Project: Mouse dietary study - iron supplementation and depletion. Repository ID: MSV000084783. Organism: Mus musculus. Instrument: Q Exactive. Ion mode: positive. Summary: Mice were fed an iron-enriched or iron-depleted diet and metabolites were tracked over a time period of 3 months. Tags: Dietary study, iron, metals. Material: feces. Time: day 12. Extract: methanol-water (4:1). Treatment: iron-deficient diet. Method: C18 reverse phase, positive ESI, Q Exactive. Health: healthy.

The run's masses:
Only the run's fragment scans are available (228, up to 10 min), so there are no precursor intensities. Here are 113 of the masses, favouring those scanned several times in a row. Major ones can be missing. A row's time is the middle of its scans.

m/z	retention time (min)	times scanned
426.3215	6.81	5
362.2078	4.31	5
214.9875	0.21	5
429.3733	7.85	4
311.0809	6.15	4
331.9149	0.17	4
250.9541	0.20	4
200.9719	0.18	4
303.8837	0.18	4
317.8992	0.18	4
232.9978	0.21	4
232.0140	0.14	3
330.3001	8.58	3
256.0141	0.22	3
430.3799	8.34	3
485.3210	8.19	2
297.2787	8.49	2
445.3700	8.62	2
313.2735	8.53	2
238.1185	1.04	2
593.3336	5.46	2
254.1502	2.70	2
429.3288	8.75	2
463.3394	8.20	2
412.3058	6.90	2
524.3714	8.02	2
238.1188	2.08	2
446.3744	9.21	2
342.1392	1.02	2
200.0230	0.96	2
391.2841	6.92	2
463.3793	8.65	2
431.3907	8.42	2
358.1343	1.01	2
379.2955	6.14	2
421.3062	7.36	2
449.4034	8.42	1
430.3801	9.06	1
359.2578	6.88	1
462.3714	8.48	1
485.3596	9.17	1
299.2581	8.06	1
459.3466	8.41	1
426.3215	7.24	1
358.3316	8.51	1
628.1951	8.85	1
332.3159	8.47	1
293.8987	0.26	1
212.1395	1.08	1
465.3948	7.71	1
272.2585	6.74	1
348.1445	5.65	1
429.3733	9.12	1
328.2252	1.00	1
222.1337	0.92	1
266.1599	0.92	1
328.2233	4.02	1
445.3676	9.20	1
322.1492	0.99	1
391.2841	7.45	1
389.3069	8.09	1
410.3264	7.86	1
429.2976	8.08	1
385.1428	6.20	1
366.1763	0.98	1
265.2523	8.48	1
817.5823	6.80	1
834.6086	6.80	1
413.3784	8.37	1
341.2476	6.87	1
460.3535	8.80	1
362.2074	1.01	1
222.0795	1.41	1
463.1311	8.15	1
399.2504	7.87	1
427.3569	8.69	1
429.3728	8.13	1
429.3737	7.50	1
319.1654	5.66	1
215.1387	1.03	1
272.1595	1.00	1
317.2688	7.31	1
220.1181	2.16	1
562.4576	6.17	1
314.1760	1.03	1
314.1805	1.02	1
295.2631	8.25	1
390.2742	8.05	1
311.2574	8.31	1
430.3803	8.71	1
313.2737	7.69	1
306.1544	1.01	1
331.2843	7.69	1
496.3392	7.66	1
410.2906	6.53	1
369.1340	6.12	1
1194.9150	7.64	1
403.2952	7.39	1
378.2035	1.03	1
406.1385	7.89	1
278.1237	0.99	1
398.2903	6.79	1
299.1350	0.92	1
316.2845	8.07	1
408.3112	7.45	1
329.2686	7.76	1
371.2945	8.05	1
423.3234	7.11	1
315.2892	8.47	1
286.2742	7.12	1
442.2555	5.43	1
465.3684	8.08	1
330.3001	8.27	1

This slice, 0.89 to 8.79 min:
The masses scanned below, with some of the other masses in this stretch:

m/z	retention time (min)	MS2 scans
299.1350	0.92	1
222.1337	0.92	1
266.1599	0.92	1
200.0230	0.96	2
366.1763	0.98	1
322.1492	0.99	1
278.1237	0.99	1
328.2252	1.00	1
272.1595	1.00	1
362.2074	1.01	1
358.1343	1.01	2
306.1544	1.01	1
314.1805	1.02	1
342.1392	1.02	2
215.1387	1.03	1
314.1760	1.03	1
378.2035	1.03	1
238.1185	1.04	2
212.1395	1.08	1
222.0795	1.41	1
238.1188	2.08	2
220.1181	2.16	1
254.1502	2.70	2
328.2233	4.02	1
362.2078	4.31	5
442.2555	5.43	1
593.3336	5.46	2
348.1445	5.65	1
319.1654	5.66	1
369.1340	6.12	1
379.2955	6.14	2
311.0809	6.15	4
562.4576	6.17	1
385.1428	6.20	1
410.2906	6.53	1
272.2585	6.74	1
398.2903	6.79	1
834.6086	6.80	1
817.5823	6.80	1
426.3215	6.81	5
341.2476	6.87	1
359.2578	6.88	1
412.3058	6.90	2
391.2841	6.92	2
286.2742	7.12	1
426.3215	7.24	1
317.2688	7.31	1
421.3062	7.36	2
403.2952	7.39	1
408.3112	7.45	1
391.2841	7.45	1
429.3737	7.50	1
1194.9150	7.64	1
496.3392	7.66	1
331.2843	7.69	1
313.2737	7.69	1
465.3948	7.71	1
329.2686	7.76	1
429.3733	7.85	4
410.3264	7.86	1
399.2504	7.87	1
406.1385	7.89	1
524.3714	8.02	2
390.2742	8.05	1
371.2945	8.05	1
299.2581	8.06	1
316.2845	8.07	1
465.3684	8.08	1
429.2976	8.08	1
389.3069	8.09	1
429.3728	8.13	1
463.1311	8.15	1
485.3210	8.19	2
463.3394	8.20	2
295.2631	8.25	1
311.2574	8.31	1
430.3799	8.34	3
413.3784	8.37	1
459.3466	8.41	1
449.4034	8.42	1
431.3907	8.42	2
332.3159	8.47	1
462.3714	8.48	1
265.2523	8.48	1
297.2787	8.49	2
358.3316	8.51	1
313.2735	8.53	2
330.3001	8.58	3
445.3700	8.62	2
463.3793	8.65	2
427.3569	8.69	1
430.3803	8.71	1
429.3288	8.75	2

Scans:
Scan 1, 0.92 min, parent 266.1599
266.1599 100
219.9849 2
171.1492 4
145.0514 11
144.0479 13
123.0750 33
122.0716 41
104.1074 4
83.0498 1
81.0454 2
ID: Low-mass fragments fit 171.1492 C9H19N2O+, 122.0716 C6H8N3+, 104.1074 C5H14NO+, 81.0454 C4H5N2+.

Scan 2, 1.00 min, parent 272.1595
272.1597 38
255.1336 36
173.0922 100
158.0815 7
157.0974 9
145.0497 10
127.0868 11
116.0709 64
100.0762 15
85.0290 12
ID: Likely formula C12H21N3O4 ([M+H]+, ion C12H22N3O4+).
Fragment ions: m/z 85.0290 C4H5O2+ | m/z 100.0762 C5H10NO+ | m/z 116.0709 C5H10NO2+ | m/z 127.0868 C6H11N2O+ | m/z 145.0497 C6H9O4+ | m/z 157.0974 C7H13N2O2+ | m/z 158.0815 C7H12NO3+ | m/z 173.0922 C7H13N2O3+ loss of C5H9NO | m/z 255.1336 C12H19N2O4+ loss of NH3 | m/z 272.1597 C12H22N3O4+ (precursor)

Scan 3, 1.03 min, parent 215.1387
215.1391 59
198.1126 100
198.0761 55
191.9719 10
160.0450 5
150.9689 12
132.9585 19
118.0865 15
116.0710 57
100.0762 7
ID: Likely formula C10H18N2O3 ([M+H]+, ion C10H19N2O3+).
Fragment ions: m/z 100.0762 C5H10NO+ | m/z 116.0710 C5H10NO2+ loss of C5H9NO | m/z 118.0865 C5H12NO2+ loss of C5H7NO | m/z 198.1126 C10H16NO3+ loss of NH3 | m/z 215.1391 C10H19N2O3+ (precursor)

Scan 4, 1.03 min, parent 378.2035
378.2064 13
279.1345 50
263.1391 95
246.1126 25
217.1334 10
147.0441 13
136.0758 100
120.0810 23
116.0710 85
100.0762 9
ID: Tentatively Val-Tyr-Pro, CC(C)C(N)C(=O)NC(Cc1ccc(O)cc1)C(=O)N1CCCC1C(=O)O or a related isomer (C19H27N3O5, [M+H]+). Likely class: Carboxylic acids and derivatives.
Chance of each structure for C19H27N3O5 [M+H]+: Val-Tyr-Pro, CC(C)C(N)C(=O)NC(Cc1ccc(O)cc1)C(=O)N1CCCC1C(=O)O (0.13) | NCCCCC(=O)NC(Cc1ccc(O)cc1)C(=O)N1CCCC1C(=O)O (in silico) (0.11) | Tyr-Val-Pro, CC(C)C(NC(=O)C(N)Cc1ccc(O)cc1)C(=O)N1CCCC1C(=O)O (0.07) | other (0.69)
Fragment ions: m/z 100.0762 C5H10NO+ | m/z 116.0710 C5H10NO2+ | m/z 120.0810 C8H10N+ | m/z 136.0758 C8H10NO+ | m/z 147.0441 C9H7O2+ | m/z 217.1334 C13H17N2O+ | m/z 246.1126 C14H16NO3+ | m/z 263.1391 C14H19N2O3+ | m/z 279.1345 C14H19N2O4+ loss of C5H9NO | m/z 378.2064 C19H28N3O5+ (precursor)

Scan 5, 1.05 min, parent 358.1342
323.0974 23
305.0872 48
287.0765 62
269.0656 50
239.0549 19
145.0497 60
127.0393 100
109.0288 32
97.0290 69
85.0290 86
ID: Likely formula C12H20O11 ([M+NH4]+, ion C12H24NO11+).
Fragment ions: m/z 85.0290 C4H5O2+ | m/z 97.0290 C5H5O2+ | m/z 109.0288 C6H5O2+ | m/z 127.0393 C6H7O3+ | m/z 145.0497 C6H9O4+ | m/z 239.0549 C11H11O6+ | m/z 269.0656 C12H13O7+ | m/z 287.0765 C12H15O8+ | m/z 305.0872 C12H17O9+ loss of 2 H2O + NH3 | m/z 323.0974 C12H19O10+ loss of H2O + NH3

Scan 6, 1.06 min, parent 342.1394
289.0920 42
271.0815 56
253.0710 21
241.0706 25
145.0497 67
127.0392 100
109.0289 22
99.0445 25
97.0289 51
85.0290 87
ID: Likely formula C12H20O10 ([M+NH4]+, ion C12H24NO10+).
Fragment ions: m/z 85.0290 C4H5O2+ | m/z 97.0289 C5H5O2+ | m/z 99.0445 C5H7O2+ | m/z 109.0289 C6H5O2+ | m/z 127.0392 C6H7O3+ | m/z 145.0497 C6H9O4+ | m/z 241.0706 C11H13O6+ | m/z 253.0710 C12H13O6+ | m/z 271.0815 C12H15O7+ | m/z 289.0920 C12H17O8+ loss of 2 H2O + NH3

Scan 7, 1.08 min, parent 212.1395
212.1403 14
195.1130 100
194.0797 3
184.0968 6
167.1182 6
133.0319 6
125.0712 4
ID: Ion formula C10H18N3O2+; adduct and structure open.
Fragment ions: m/z 167.1182 C9H15N2O+ loss of CH3NO | m/z 195.1130 C10H15N2O2+ loss of NH3 | m/z 212.1403 C10H18N3O2+ (precursor)

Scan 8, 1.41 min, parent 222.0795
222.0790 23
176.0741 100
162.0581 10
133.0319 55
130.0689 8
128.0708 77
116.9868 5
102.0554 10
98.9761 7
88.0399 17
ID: Likely formula C8H15NO4S ([M+H]+, ion C8H16NO4S+).
Chance of each structure for C8H15NO4S [M+H]+: 2-(1-carboxyethylamino)-4-methylsulfanylbutanoic acid, CSCCC(NC(C)C(=O)O)C(=O)O (0.50) | other (0.50)
Fragment ions: m/z 88.0399 C3H6NO2+ | m/z 102.0554 C4H8NO2+ | m/z 128.0708 C6H10NO2+ loss of C2H6O2S | m/z 130.0689 C6H12NS+ loss of C2H4O4 | m/z 133.0319 C5H9O2S+ loss of C3H7NO2 | m/z 162.0581 C6H12NO2S+ loss of C2H4O2 | m/z 176.0741 C7H14NO2S+ loss of CH2O2 | m/z 222.0790 C8H16NO4S+ (precursor)

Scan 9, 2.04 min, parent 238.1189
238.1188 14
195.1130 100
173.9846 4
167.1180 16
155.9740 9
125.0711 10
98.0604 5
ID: Losses from the precursor: HNCO to 195.1130. Ranked ion formulas (unconfirmed): C11H16N3O3+ 0.68. Top candidate: [M+H]+ of C11H15N3O3. If C11H16N3O3+: fragment formulas: 195.1130 C10H15N2O2+, 167.1180 C9H15N2O+, 125.0711 C6H9N2O+, 98.0604 C5H8NO+.

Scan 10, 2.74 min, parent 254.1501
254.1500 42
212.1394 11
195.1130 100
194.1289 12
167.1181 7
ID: Likely formula C12H19N3O3 ([M+H]+, ion C12H20N3O3+). Likely class: Carboxylic acids and derivatives.
Chance of each structure for C12H19N3O3 [M+H]+: CC(=O)NCCCC1NC(=O)C2CCCN2C1=O (in silico) (0.22) | other (0.78)
Fragment ions: m/z 167.1181 C9H15N2O+ loss of C3H5NO2 | m/z 194.1289 C10H16N3O+ loss of C2H4O2 | m/z 195.1130 C10H15N2O2+ loss of C2H5NO | m/z 212.1394 C10H18N3O2+ loss of C2H2O | m/z 254.1500 C12H20N3O3+ (precursor)

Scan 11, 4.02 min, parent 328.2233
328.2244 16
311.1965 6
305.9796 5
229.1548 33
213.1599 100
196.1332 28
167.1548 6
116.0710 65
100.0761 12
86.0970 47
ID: Likely formula C16H29N3O4 ([M+H]+, ion C16H30N3O4+).
Chance of each structure for C16H29N3O4 [M+H]+: Val-Leu-Pro, CC(C)CC(NC(=O)C(N)C(C)C)C(=O)N1CCCC1C(=O)O (0.15) | Val-Ile-Pro, CCC(C)C(NC(=O)C(N)C(C)C)C(=O)N1CCCC1C(=O)O (0.10) | Ile-Val-Pro, CCC(C)C(N)C(=O)NC(C(=O)N1CCCC1C(=O)O)C(C)C (0.05) | Leu-Val-Pro, CC(C)CC(N)C(=O)NC(C(=O)N1CCCC1C(=O)O)C(C)C (0.05) | other (0.65)
Fragment ions: m/z 86.0970 C5H12N+ | m/z 100.0761 C5H10NO+ | m/z 116.0710 C5H10NO2+ | m/z 167.1548 C10H19N2+ | m/z 196.1332 C11H18NO2+ | m/z 213.1599 C11H21N2O2+ | m/z 229.1548 C11H21N2O3+ loss of C5H9NO | m/z 311.1965 C16H27N2O4+ loss of NH3 | m/z 328.2244 C16H30N3O4+ (precursor)

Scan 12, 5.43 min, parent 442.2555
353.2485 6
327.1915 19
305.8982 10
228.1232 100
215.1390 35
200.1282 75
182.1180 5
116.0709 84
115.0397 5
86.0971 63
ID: Likely formula C21H35N3O7 ([M+H]+, ion C21H36N3O7+).
Chance of each structure for C21H35N3O7 [M+H]+: CC(C)CC(NC(=O)CCCC(=O)O)C(=O)NC(C(=O)N1CCCC1C(=O)O)C(C)C (in silico) (0.07) | CCC(C)C(NC(=O)CCCC(=O)O)C(=O)NC(C(=O)N1CCCC1C(=O)O)C(C)C (in silico) (0.04) | COC(=O)CCC(=O)NC(CC(C)C)C(=O)NC(C(=O)N1CCCC1C(=O)O)C(C)C (0.04) | other (0.85)
Fragment ions: m/z 86.0971 C5H12N+ | m/z 115.0397 C5H7O3+ | m/z 116.0709 C5H10NO2+ | m/z 182.1180 C10H16NO2+ | m/z 200.1282 C10H18NO3+ | m/z 215.1390 C10H19N2O3+ | m/z 228.1232 C11H18NO4+ | m/z 327.1915 C16H27N2O5+

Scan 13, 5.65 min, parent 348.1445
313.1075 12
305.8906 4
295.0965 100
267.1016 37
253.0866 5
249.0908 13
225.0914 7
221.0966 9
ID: Likely formula C18H18O6 ([M+NH4]+, ion C18H22NO6+).
Chance of each structure for C18H18O6 [M+NH4]+: O=C(O)CCc1ccc(O)c(-c2cc(CCC(=O)O)ccc2O)c1 (0.09) | 2,2-bis(3-hydroxyphenyl)hexanedioic acid, O=C(O)CCCC(C(=O)O)(c1cccc(O)c1)c1cccc(O)c1 (0.04) | O=C(O)CCc1cccc(O)c1-c1c(O)cccc1CCC(=O)O (in silico) (0.03) | other (0.84)
Fragment ions: m/z 221.0966 C16H13O+ | m/z 225.0914 C15H13O2+ | m/z 249.0908 C17H13O2+ | m/z 253.0866 C16H13O3+ | m/z 267.1016 C17H15O3+ | m/z 295.0965 C18H15O4+ loss of 2 H2O + NH3 | m/z 313.1075 C18H17O5+ loss of H2O + NH3

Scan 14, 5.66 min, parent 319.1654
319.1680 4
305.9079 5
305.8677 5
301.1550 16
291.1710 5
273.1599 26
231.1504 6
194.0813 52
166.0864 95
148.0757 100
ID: Likely formula C17H22N2O4 ([M+H]+, ion C17H23N2O4+).
Fragment ions: m/z 148.0757 C9H10NO+ | m/z 166.0864 C9H12NO2+ | m/z 194.0813 C10H12NO3+ | m/z 231.1504 C14H19N2O+ loss of C3H4O3 | m/z 273.1599 C16H21N2O2+ loss of CH2O2 | m/z 291.1710 C16H23N2O3+ loss of CO | m/z 301.1550 C17H21N2O3+ loss of H2O | m/z 319.1680 C17H23N2O4+ (precursor)

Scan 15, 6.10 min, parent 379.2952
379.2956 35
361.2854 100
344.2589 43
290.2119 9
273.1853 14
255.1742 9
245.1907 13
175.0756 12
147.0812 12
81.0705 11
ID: Likely formula C22H38N2O3 ([M+H]+, ion C22H39N2O3+).
Fragment ions: m/z 81.0705 C6H9+ | m/z 147.0812 C10H11O+ | m/z 175.0756 C11H11O2+ | m/z 245.1907 C17H25O+ | m/z 290.2119 C18H28NO2+ loss of C4H11NO | m/z 344.2589 C22H34NO2+ loss of H2O + NH3 | m/z 361.2854 C22H37N2O2+ loss of H2O | m/z 379.2956 C22H39N2O3+ (precursor)

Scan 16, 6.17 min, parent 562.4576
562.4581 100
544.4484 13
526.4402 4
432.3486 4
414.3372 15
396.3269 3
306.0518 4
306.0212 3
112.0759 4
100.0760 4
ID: Likely formula C33H59N3O4 ([M+H]+, ion C33H60N3O4+). Likely class: Steroids and steroid derivatives.
Fragment ions: m/z 100.0760 C5H10NO+ | m/z 112.0759 C6H10NO+ | m/z 414.3372 C27H44NO2+ | m/z 432.3486 C27H46NO3+ | m/z 544.4484 C33H58N3O3+ loss of H2O | m/z 562.4581 C33H60N3O4+ (precursor)

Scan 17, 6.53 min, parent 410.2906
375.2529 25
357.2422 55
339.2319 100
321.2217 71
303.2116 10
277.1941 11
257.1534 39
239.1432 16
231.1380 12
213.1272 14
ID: Likely formula C23H36O5 ([M+NH4]+, ion C23H40NO5+).
Chance of each structure for C23H36O5 [M+NH4]+: CC(CC(=O)O)C1CCC2C3C(=O)CC4CC(O)CCC4(C)C3CC(O)C12C (0.48) | CC12CCC(O)CC1CC(=O)C1C2CC(O)C2(C)C(CCCC(=O)O)CCC12 (0.05) | CC(CCC(=O)O)C1CCC2C3C(O)CC4CC(O)CCC4(C)C3CC3OC312 (0.04) | other (0.43)
Fragment ions: m/z 213.1272 C15H17O+ | m/z 321.2217 C23H29O+ | m/z 339.2319 C23H31O2+ | m/z 357.2422 C23H33O3+ loss of 2 H2O + NH3 | m/z 375.2529 C23H35O4+ loss of H2O + NH3

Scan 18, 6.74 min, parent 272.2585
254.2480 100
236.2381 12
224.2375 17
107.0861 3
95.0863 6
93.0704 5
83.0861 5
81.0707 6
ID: Likely formula C16H33NO2 ([M+H]+, ion C16H34NO2+).
Fragment ions: m/z 81.0707 C6H9+ | m/z 83.0861 C6H11+ | m/z 93.0704 C7H9+ | m/z 95.0863 C7H11+ | m/z 224.2375 C15H30N+ loss of CH4O2 | m/z 236.2381 C16H30N+ loss of 2 H2O | m/z 254.2480 C16H32NO+ loss of H2O

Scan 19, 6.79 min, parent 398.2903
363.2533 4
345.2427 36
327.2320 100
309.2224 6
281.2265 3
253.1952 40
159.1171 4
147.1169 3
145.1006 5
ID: Likely formula C22H36O5 ([M+NH4]+, ion C22H40NO5+).
Chance of each structure for C22H36O5 [M+NH4]+: Bisnorcholic acid, CC(C(=O)O)C1CCC2C3C(O)CC4CC(O)CCC4(C)C3CC(O)C12C (0.40) | Dinoravicholic acid, CC(C(=O)O)C1C(O)CC2C3C(O)CC4CC(O)CCC4(C)C3CCC21C (0.08) | Dinorhyocholic acid, CC(C(=O)O)C1CCC2C3C(O)C(O)C4CC(O)CCC4(C)C3CCC12C (0.05) | other (0.47)
Fragment ions: m/z 145.1006 C11H13+ | m/z 159.1171 C12H15+ | m/z 253.1952 C19H25+ | m/z 309.2224 C22H29O+ | m/z 327.2320 C22H31O2+ | m/z 345.2427 C22H33O3+ loss of 2 H2O + NH3

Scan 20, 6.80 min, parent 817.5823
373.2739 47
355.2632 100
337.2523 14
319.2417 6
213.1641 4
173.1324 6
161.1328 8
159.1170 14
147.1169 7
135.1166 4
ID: Ion formula C48H81O10+; adduct and structure open. Likely class: Steroids and steroid derivatives.
Fragment ions: m/z 135.1166 C10H15+ | m/z 147.1169 C11H15+ | m/z 159.1170 C12H15+ | m/z 161.1328 C12H17+ | m/z 173.1324 C13H17+ | m/z 213.1641 C16H21+ | m/z 319.2417 C24H31+ | m/z 337.2523 C24H33O+ | m/z 355.2632 C24H35O2+ | m/z 373.2739 C24H37O3+

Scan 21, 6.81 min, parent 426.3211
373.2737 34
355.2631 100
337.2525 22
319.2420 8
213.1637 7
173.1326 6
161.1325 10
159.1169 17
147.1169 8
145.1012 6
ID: Putatively cholic acid (C24H40O5, [M+NH4]+): CC(CCC(=O)O)C1CCC2C3C(O)CC4CC(O)CCC4(C)C3CC(O)C12C.
Fragment ions: m/z 145.1012 C11H13+ | m/z 147.1169 C11H15+ | m/z 159.1169 C12H15+ | m/z 161.1325 C12H17+ | m/z 173.1326 C13H17+ | m/z 213.1637 C16H21+ | m/z 337.2525 C24H33O+ | m/z 355.2631 C24H35O2+ | m/z 373.2737 C24H37O3+ loss of 2 H2O + NH3

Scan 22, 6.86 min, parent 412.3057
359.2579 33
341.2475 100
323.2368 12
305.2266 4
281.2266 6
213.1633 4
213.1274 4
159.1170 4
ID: Tentatively Norcholic acid, CC(CC(=O)O)C1CCC2C3C(O)CC4CC(O)CCC4(C)C3CC(O)C12C (C23H38O5, [M+NH4]+). Likely class: Steroids and steroid derivatives.
Chance of each structure for C23H38O5 [M+NH4]+: Norcholic acid, CC(CC(=O)O)C1CCC2C3C(O)CC4CC(O)CCC4(C)C3CC(O)C12C (0.53) | CC(CCC(=O)O)C1CCC2C1C(O)CC1C2C(O)CC2CC(O)CCC21C (0.08) | CC(CCC(=O)O)C1CCC2C3C(O)CC4CC(O)CCC4C3CC(O)C12C (0.05) | Noravicholic acid, CC(CC(=O)O)C1C(O)CC2C3C(O)CC4CC(O)CCC4(C)C3CCC21C (0.04) | CC(CCC(=O)O)C1C(O)CC2C1CCC1C2C(O)CC2CC(O)CCC21C (0.04) | other (0.26)
Fragment ions: m/z 213.1633 C16H21+ | m/z 281.2266 C21H29+ | m/z 323.2368 C23H31O+ | m/z 341.2475 C23H33O2+ | m/z 359.2579 C23H35O3+ loss of 2 H2O + NH3

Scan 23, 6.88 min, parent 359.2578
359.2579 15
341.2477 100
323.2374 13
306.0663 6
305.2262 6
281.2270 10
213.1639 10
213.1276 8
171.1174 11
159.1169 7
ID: Comes out with scan 22, and the two masses fit one molecule, C23H38O5, as [M+NH4]+ there and [M+H-2H2O]+ here. That would make the ion C23H35O3+.
Fragment ions: m/z 159.1169 C12H15+ | m/z 171.1174 C13H15+ | m/z 213.1276 C15H17O+ | m/z 213.1639 C16H21+ | m/z 281.2270 C21H29+ loss of C2H6O3 | m/z 305.2262 C23H29+ loss of 3 H2O | m/z 323.2374 C23H31O+ loss of 2 H2O | m/z 341.2477 C23H33O2+ loss of H2O | m/z 359.2579 C23H35O3+ (precursor)

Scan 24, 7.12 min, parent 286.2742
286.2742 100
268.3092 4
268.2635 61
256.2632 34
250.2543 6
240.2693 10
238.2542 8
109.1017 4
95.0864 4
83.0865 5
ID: Likely formula C17H35NO2 ([M+H]+, ion C17H36NO2+).
Chance of each structure for C17H35NO2 [M+H]+: 3-dehydro-15-methylhexadecasphinganine, CC(C)CCCCCCCCCCCC(=O)C(N)CO (0.15) | 2-amino-1-hydroxyheptadecan-3-one, CCCCCCCCCCCCCCC(=O)C(N)CO (0.07) | other (0.78)
Fragment ions: m/z 83.0865 C6H11+ | m/z 95.0864 C7H11+ | m/z 109.1017 C8H13+ | m/z 238.2542 C16H32N+ loss of CH4O2 | m/z 240.2693 C16H34N+ loss of CH2O2 | m/z 250.2543 C17H32N+ loss of 2 H2O | m/z 256.2632 C16H34NO+ loss of CH2O | m/z 268.2635 C17H34NO+ loss of H2O | m/z 286.2742 C17H36NO2+ (precursor)

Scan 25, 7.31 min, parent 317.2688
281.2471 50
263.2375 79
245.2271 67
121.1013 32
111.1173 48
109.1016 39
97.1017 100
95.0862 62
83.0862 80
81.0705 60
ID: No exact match. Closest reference: 8-hydroxy-8-(3-octyloxiran-2-yl)octanoic acid, CCCCCCCCC1OC1C(O)CCCCCCC(=O)O ([M+H]+ 315.2530), shifted by +2.0157 (+H2). Formula C18H36O4, [M+H]+. Most simply two more hydrogens (a reduced form), position undetermined. Treat the relationship as a lead only.
Fragment ions: m/z 81.0705 C6H9+ | m/z 83.0862 C6H11+ | m/z 95.0862 C7H11+ | m/z 97.1017 C7H13+ | m/z 109.1016 C8H13+ | m/z 111.1173 C8H15+ | m/z 121.1013 C9H13+ | m/z 245.2271 C18H29+ | m/z 263.2375 C18H31O+ loss of 3 H2O | m/z 281.2471 C18H33O2+ loss of 2 H2O

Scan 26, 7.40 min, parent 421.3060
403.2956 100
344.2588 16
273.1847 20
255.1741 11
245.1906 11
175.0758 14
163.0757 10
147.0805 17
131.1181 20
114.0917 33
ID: Likely formula C24H40N2O4 ([M+H]+, ion C24H41N2O4+).
Fragment ions: m/z 114.0917 C6H12NO+ | m/z 131.1181 C6H15N2O+ | m/z 147.0805 C10H11O+ | m/z 163.0757 C10H11O2+ | m/z 175.0758 C11H11O2+ | m/z 245.1906 C17H25O+ | m/z 273.1847 C18H25O2+ | m/z 344.2588 C22H34NO2+ loss of C2H7NO2 | m/z 403.2956 C24H39N2O3+ loss of H2O

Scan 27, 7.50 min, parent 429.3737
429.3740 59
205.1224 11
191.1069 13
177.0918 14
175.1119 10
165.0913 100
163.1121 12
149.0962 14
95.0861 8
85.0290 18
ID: Tentative composition C29H49O2+.
Fragment ions: m/z 85.0290 C4H5O2+ | m/z 95.0861 C7H11+ | m/z 149.0962 C10H13O+ | m/z 163.1121 C11H15O+ | m/z 165.0913 C10H13O2+ | m/z 175.1119 C12H15O+ | m/z 177.0918 C11H13O2+ | m/z 191.1069 C12H15O2+ | m/z 205.1224 C13H17O2+ | m/z 429.3740 C29H49O2+ (precursor)

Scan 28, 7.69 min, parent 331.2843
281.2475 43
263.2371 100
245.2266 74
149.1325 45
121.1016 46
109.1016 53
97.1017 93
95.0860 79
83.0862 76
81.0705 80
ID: Likely formula C19H38O4 ([M+H]+, ion C19H39O4+). Likely class: Fatty Acyls.
Chance of each structure for C19H38O4 [M+H]+: methyl 10,18-dihydroxyoctadecanoate, COC(=O)CCCCCCCCC(O)CCCCCCCCO (0.17) | methyl 9,18-dihydroxyoctadecanoate, COC(=O)CCCCCCCC(O)CCCCCCCCCO (0.16) | methyl 9,10-dihydroxyoctadecanoate, CCCCCCCCC(O)C(O)CCCCCCCC(=O)OC (0.06) | other (0.61)
Fragment ions: m/z 81.0705 C6H9+ | m/z 83.0862 C6H11+ | m/z 95.0860 C7H11+ | m/z 97.1017 C7H13+ | m/z 109.1016 C8H13+ | m/z 121.1016 C9H13+ | m/z 149.1325 C11H17+ | m/z 245.2266 C18H29+ | m/z 263.2371 C18H31O+ | m/z 281.2475 C18H33O2+

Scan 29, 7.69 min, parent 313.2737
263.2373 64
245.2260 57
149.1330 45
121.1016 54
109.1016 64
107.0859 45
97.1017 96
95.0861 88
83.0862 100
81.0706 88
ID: Comes out with scan 28, and the two masses fit one molecule, C19H38O4, as [M+H]+ there and [M+H-H2O]+ here. That would make the ion C19H37O3+.
Fragment ions: m/z 81.0706 C6H9+ | m/z 83.0862 C6H11+ | m/z 95.0861 C7H11+ | m/z 97.1017 C7H13+ | m/z 107.0859 C8H11+ | m/z 109.1016 C8H13+ | m/z 121.1016 C9H13+ | m/z 149.1330 C11H17+ | m/z 245.2260 C18H29+ | m/z 263.2373 C18H31O+

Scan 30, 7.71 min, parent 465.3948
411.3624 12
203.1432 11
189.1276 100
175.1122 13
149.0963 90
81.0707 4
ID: Likely formula C29H52O4 ([M+H]+, ion C29H53O4+).
Fragment ions: m/z 81.0707 C6H9+ | m/z 149.0963 C10H13O+ | m/z 175.1122 C12H15O+ | m/z 189.1276 C13H17O+ | m/z 203.1432 C14H19O+ | m/z 411.3624 C29H47O+ loss of 3 H2O

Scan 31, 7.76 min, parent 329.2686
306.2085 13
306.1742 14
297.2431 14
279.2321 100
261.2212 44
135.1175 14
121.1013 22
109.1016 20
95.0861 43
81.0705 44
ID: Likely formula C19H36O4 ([M+H]+, ion C19H37O4+).
Fragment ions: m/z 81.0705 C6H9+ | m/z 95.0861 C7H11+ | m/z 109.1016 C8H13+ | m/z 121.1013 C9H13+ | m/z 135.1175 C10H15+ | m/z 261.2212 C18H29O+ | m/z 279.2321 C18H31O2+ | m/z 297.2431 C18H33O3+ loss of CH4O

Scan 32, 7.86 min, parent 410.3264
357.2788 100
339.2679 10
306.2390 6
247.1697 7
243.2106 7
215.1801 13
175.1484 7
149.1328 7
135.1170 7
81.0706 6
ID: [M+NH4]+ of C24H40O4: ChenoDeoxyCholic acid, CC(CCC(=O)O)C1CCC2C3C(O)CC4CC(O)CCC4(C)C3CCC12C, or an isomer much like it. Likely class: Steroids and steroid derivatives.
Fragment ions: m/z 81.0706 C6H9+ | m/z 135.1170 C10H15+ | m/z 149.1328 C11H17+ | m/z 175.1484 C13H19+ | m/z 215.1801 C16H23+ | m/z 339.2679 C24H35O+ | m/z 357.2788 C24H37O2+ loss of 2 H2O + NH3

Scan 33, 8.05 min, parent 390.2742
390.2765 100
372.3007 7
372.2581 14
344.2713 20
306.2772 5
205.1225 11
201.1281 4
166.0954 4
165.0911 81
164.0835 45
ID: Ranked ion formulas (unconfirmed): C22H36N3O3+ 0.50. Top candidate: [M+H]+ of C22H35N3O3. If C22H36N3O3+: assigned product ions: 344.2713 C21H34N3O+, 205.1225 C13H17O2+, 201.1281 C14H17O+, 165.0911 C10H13O2+.

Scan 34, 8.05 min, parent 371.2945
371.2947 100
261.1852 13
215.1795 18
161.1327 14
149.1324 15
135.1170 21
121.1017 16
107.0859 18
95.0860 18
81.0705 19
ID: Ion formula C25H39O2+; adduct and structure open. Likely class: Steroids and steroid derivatives.
Fragment ions: m/z 81.0705 C6H9+ | m/z 95.0860 C7H11+ | m/z 107.0859 C8H11+ | m/z 121.1017 C9H13+ | m/z 135.1170 C10H15+ | m/z 149.1324 C11H17+ | m/z 161.1327 C12H17+ | m/z 215.1795 C16H23+ | m/z 261.1852 C17H25O2+ | m/z 371.2947 C25H39O2+ (precursor)

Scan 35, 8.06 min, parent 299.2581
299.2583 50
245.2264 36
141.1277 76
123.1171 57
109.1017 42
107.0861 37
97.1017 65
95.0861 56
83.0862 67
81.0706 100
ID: Ion formula C18H35O3+; adduct and structure open.
Fragment ions: m/z 81.0706 C6H9+ | m/z 83.0862 C6H11+ | m/z 95.0861 C7H11+ | m/z 97.1017 C7H13+ | m/z 107.0861 C8H11+ | m/z 109.1017 C8H13+ | m/z 123.1171 C9H15+ | m/z 141.1277 C9H17O+ | m/z 245.2264 C18H29+ loss of 3 H2O | m/z 299.2583 C18H35O3+ (precursor)

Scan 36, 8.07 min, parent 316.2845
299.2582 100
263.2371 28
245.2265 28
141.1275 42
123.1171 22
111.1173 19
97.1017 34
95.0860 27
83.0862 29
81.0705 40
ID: Ion formula C18H38NO3+; adduct and structure open. Likely class: Fatty Acyls.
Fragment ions: m/z 81.0705 C6H9+ | m/z 83.0862 C6H11+ | m/z 95.0860 C7H11+ | m/z 97.1017 C7H13+ | m/z 111.1173 C8H15+ | m/z 123.1171 C9H15+ | m/z 141.1275 C9H17O+ | m/z 245.2265 C18H29+ | m/z 263.2371 C18H31O+ loss of 2 H2O + NH3 | m/z 299.2582 C18H35O3+ loss of NH3

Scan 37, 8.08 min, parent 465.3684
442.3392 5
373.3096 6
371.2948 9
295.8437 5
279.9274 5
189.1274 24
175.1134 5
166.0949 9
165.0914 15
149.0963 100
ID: Tentative composition C27H49N2O4+. A better scan would help confirm this.
Fragment ions: m/z 149.0963 C10H13O+ | m/z 165.0914 C10H13O2+ | m/z 189.1274 C13H17O+ | m/z 371.2948 C25H39O2+ | m/z 373.3096 C25H41O2+ loss of C2H8N2O2

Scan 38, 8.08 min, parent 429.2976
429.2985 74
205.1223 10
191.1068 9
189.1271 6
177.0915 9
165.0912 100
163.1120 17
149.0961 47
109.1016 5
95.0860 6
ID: Tentatively Methyl Deoxycholate, COC(=O)CCC(C)C1CCC2C3CCC4CC(O)CCC4(C)C3CC(O)C12C or a related isomer (C25H42O4, [M+Na]+). This ion alone may not settle the call.
Fragment ions: m/z 95.0860 C7H11+ | m/z 109.1016 C8H13+ | m/z 149.0961 C10H13O+ | m/z 163.1120 C11H15O+ | m/z 165.0912 C10H13O2+ | m/z 177.0915 C11H13O2+ | m/z 189.1271 C13H17O+ | m/z 191.1068 C12H15O2+ | m/z 205.1223 C13H17O2+ | m/z 429.2985 C25H42NaO4+ (precursor)

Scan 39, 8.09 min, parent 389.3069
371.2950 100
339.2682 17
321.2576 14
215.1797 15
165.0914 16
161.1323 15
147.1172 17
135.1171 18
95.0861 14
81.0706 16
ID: Ion formula C25H41O3+; adduct and structure open. Likely class: Steroids and steroid derivatives.
Chance of each structure for C25H42O4 [M+H-H2O]+: Methyl Deoxycholate, COC(=O)CCC(C)C1CCC2C3CCC4CC(O)CCC4(C)C3CC(O)C12C (0.23) | COC1CCC2(C)C(CCC3C2CC(O)C2(C)C(C(C)CCC(=O)O)CCC32)C1 (0.03) | other (0.74)
Fragment ions: m/z 81.0706 C6H9+ | m/z 95.0861 C7H11+ | m/z 135.1171 C10H15+ | m/z 147.1172 C11H15+ | m/z 161.1323 C12H17+ | m/z 165.0914 C10H13O2+ | m/z 215.1797 C16H23+ | m/z 321.2576 C24H33+ | m/z 339.2682 C24H35O+ | m/z 371.2950 C25H39O2+ loss of H2O

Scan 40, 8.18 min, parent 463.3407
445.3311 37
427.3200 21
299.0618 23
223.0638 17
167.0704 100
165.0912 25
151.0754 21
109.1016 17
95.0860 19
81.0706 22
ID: Ion formula C28H47O5+; adduct and structure open. A better scan would help confirm this.
Fragment ions: m/z 81.0706 C6H9+ | m/z 95.0860 C7H11+ | m/z 109.1016 C8H13+ | m/z 151.0754 C9H11O2+ | m/z 165.0912 C10H13O2+ | m/z 167.0704 C9H11O3+ | m/z 427.3200 C28H43O3+ loss of 2 H2O | m/z 445.3311 C28H45O4+ loss of H2O

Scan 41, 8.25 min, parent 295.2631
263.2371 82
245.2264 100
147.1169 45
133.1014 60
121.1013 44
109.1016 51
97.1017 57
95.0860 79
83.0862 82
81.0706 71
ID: Likely formula C19H34O2 ([M+H]+, ion C19H35O2+).
Fragment ions: m/z 81.0706 C6H9+ | m/z 83.0862 C6H11+ | m/z 95.0860 C7H11+ | m/z 97.1017 C7H13+ | m/z 109.1016 C8H13+ | m/z 121.1013 C9H13+ | m/z 133.1014 C10H13+ | m/z 147.1169 C11H15+ | m/z 245.2264 C18H29+ | m/z 263.2371 C18H31O+ loss of CH4O

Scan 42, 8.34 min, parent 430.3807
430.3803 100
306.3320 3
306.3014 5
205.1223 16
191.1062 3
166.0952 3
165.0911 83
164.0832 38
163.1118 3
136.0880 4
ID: Ranked ion formulas (unconfirmed): C25H53NO2P+ 0.17.

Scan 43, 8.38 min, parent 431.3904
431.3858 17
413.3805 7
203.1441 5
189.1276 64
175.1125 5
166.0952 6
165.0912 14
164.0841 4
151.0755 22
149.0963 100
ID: Tentatively alpha-Tocopherol, Cc1c(C)c2c(c(C)c1O)CCC(C)(CCCC(C)CCCC(C)CCCC(C)C)O2 or a related isomer (C29H50O2, [M+H]+). Likely class: Prenol lipids.
Chance of each structure for C29H50O2 [M+H]+: alpha-Tocopherol, Cc1c(C)c2c(c(C)c1O)CCC(C)(CCCC(C)CCCC(C)CCCC(C)C)O2 (0.06) | Cc1cc(C)c2c(c1C)OC(C)(CCCC(C)CCCC(C)CCCC(C)C)C(O)C2 (0.06) | Cc1cc(C)c2c(c1C)OC(C)(CCCC(C)CCCC(C)CCCC(C)CO)CC2 (in silico) (0.06) | Cc1c(C)c2c(c(C)c1O)CC(C)(CCCC(C)CCCC(C)CCCC(C)C)OC2 (0.04) | other (0.78)
Fragment ions: m/z 149.0963 C10H13O+ | m/z 151.0755 C9H11O2+ | m/z 165.0912 C10H13O2+ | m/z 175.1125 C12H15O+ | m/z 189.1276 C13H17O+ | m/z 203.1441 C14H19O+ | m/z 431.3858 C29H51O2+ (precursor)

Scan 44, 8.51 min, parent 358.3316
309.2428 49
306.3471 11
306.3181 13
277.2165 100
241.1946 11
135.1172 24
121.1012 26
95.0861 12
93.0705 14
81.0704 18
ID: Tentative composition C21H44NO3+. This spectrum alone may not be enough to confirm it. Much of the strong signal is not assigned to this ion.

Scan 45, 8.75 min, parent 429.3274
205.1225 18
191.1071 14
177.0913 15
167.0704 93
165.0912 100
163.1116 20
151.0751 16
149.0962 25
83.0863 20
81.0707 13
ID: Low-mass fragments fit 149.0962 C10H13O+.

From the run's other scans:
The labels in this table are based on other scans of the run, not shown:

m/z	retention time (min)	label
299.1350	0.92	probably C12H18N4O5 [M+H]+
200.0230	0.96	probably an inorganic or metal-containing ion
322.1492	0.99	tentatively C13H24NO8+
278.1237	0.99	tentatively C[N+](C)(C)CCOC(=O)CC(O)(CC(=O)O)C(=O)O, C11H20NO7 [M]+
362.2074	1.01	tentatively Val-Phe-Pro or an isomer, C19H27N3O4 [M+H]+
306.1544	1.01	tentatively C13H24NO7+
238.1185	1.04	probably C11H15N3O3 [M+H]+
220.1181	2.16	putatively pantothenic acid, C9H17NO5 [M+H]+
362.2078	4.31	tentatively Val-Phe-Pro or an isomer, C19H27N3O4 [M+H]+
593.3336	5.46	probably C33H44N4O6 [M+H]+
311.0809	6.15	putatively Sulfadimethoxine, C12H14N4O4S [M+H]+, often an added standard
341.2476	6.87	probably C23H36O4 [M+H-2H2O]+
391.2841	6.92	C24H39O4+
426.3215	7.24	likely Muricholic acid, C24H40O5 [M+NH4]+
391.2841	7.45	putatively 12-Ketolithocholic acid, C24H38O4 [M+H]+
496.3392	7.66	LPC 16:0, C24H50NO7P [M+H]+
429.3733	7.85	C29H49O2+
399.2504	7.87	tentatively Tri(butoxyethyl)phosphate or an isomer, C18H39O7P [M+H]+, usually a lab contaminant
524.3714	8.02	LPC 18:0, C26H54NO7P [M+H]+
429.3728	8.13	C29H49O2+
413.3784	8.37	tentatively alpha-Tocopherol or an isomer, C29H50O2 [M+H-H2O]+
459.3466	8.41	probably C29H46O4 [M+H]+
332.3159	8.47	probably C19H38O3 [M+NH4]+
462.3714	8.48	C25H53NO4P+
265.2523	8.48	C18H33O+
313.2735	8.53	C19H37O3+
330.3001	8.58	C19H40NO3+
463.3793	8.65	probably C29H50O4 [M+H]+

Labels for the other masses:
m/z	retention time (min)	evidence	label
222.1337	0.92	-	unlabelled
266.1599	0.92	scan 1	unlabelled
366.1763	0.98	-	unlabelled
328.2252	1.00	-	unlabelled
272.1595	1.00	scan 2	probably C12H21N3O4 [M+H]+
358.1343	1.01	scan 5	probably C12H20O11 [M+NH4]+
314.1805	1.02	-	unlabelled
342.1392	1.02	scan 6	probably C12H20O10 [M+NH4]+
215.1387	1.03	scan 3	probably C10H18N2O3 [M+H]+
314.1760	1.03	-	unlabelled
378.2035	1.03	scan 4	tentatively Val-Tyr-Pro or an isomer, C19H27N3O5 [M+H]+
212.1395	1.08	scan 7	C10H18N3O2+
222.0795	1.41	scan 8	probably C8H15NO4S [M+H]+
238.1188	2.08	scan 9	unlabelled
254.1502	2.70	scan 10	probably C12H19N3O3 [M+H]+
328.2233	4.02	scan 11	probably C16H29N3O4 [M+H]+
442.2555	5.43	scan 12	probably C21H35N3O7 [M+H]+
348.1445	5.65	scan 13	probably C18H18O6 [M+NH4]+
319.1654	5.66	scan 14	probably C17H22N2O4 [M+H]+
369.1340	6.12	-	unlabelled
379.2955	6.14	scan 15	probably C22H38N2O3 [M+H]+
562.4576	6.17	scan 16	probably C33H59N3O4 [M+H]+
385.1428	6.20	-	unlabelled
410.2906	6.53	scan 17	probably C23H36O5 [M+NH4]+
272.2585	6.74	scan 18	probably C16H33NO2 [M+H]+
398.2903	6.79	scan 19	probably C22H36O5 [M+NH4]+
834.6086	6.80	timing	probably [2M+NH4]+ of the molecule that gives 426.3215 (putatively cholic acid)
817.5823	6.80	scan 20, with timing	probably [2M+H]+ of the molecule that gives 426.3215 (putatively cholic acid)
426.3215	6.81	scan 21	putatively cholic acid, C24H40O5 [M+NH4]+
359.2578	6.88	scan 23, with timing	probably [M+H-2H2O]+ of the molecule that gives 412.3058 (tentatively Norcholic acid)
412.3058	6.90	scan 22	tentatively Norcholic acid, C23H38O5 [M+NH4]+
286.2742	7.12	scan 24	probably C17H35NO2 [M+H]+
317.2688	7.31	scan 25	probably C18H36O4 [M+H]+
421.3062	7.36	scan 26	probably C24H40N2O4 [M+H]+
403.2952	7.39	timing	probably [M+H-H2O]+ of the molecule that gives 421.3062 (C24H40N2O4)
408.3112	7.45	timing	probably [M+NH4]+ of the molecule that gives 391.2841 (putatively 12-Ketolithocholic acid)
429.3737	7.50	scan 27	tentatively C29H49O2+
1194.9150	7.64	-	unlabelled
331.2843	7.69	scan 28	probably C19H38O4 [M+H]+
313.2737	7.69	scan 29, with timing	probably [M+H-H2O]+ of the molecule that gives 331.2843 (C19H38O4)
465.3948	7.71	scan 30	probably C29H52O4 [M+H]+
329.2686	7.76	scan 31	probably C19H36O4 [M+H]+
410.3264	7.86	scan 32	ChenoDeoxyCholic acid or an isomer, C24H40O4 [M+NH4]+
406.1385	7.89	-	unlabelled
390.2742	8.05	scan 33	unlabelled
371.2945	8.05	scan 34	C25H39O2+
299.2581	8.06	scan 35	C18H35O3+
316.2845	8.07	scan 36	C18H38NO3+
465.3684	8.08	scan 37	tentatively C27H49N2O4+
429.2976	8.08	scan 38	tentatively Methyl Deoxycholate or an isomer, C25H42O4 [M+Na]+
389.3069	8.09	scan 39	C25H41O3+
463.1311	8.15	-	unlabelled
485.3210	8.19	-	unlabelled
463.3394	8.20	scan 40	probably C28H47O5+
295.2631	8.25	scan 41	probably C19H34O2 [M+H]+
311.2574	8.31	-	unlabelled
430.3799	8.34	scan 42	unlabelled
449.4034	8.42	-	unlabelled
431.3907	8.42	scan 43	tentatively alpha-Tocopherol or an isomer, C29H50O2 [M+H]+
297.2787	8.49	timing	probably [M+H-H2O]+ of the molecule that gives 332.3159 (C19H38O3)
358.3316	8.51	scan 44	tentatively C21H44NO3+ (the spectrum may be mixed)
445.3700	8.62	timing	probably [M+H-H2O]+ of the molecule that gives 463.3793 (C29H50O4)
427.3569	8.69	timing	probably [M+H-2H2O]+ of the molecule that gives 463.3793 (C29H50O4)
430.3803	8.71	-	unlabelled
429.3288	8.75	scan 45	unlabelled

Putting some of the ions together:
- At 6.81 min, 3 masses probably come from one molecule, putatively cholic acid (C24H40O5): 426.3215 [M+NH4]+, 817.5823 [2M+H]+ and 834.6086 [2M+NH4]+.
- At 6.90 min, 2 masses probably come from one molecule, tentatively Norcholic acid (C23H38O5): 412.3058 [M+NH4]+ and 359.2578 [M+H-2H2O]+.
- At 7.36 min, 2 masses probably come from one molecule, C24H40N2O4: 421.3062 [M+H]+ and 403.2952 [M+H-H2O]+.
- At 7.45 min, 2 masses probably come from one molecule, putatively 12-Ketolithocholic acid (C24H38O4): 391.2841 [M+H]+ and 408.3112 [M+NH4]+.
- At 7.69 min, 2 masses probably come from one molecule, C19H38O4: 331.2843 [M+H]+ and 313.2737 [M+H-H2O]+.
- At 8.47 min, 2 masses probably come from one molecule, C19H38O3: 332.3159 [M+NH4]+ and 297.2787 [M+H-H2O]+.
- At 8.65 min, 3 masses probably come from one molecule, C29H50O4: 463.3793 [M+H]+, 445.3700 [M+H-H2O]+ and 427.3569 [M+H-2H2O]+.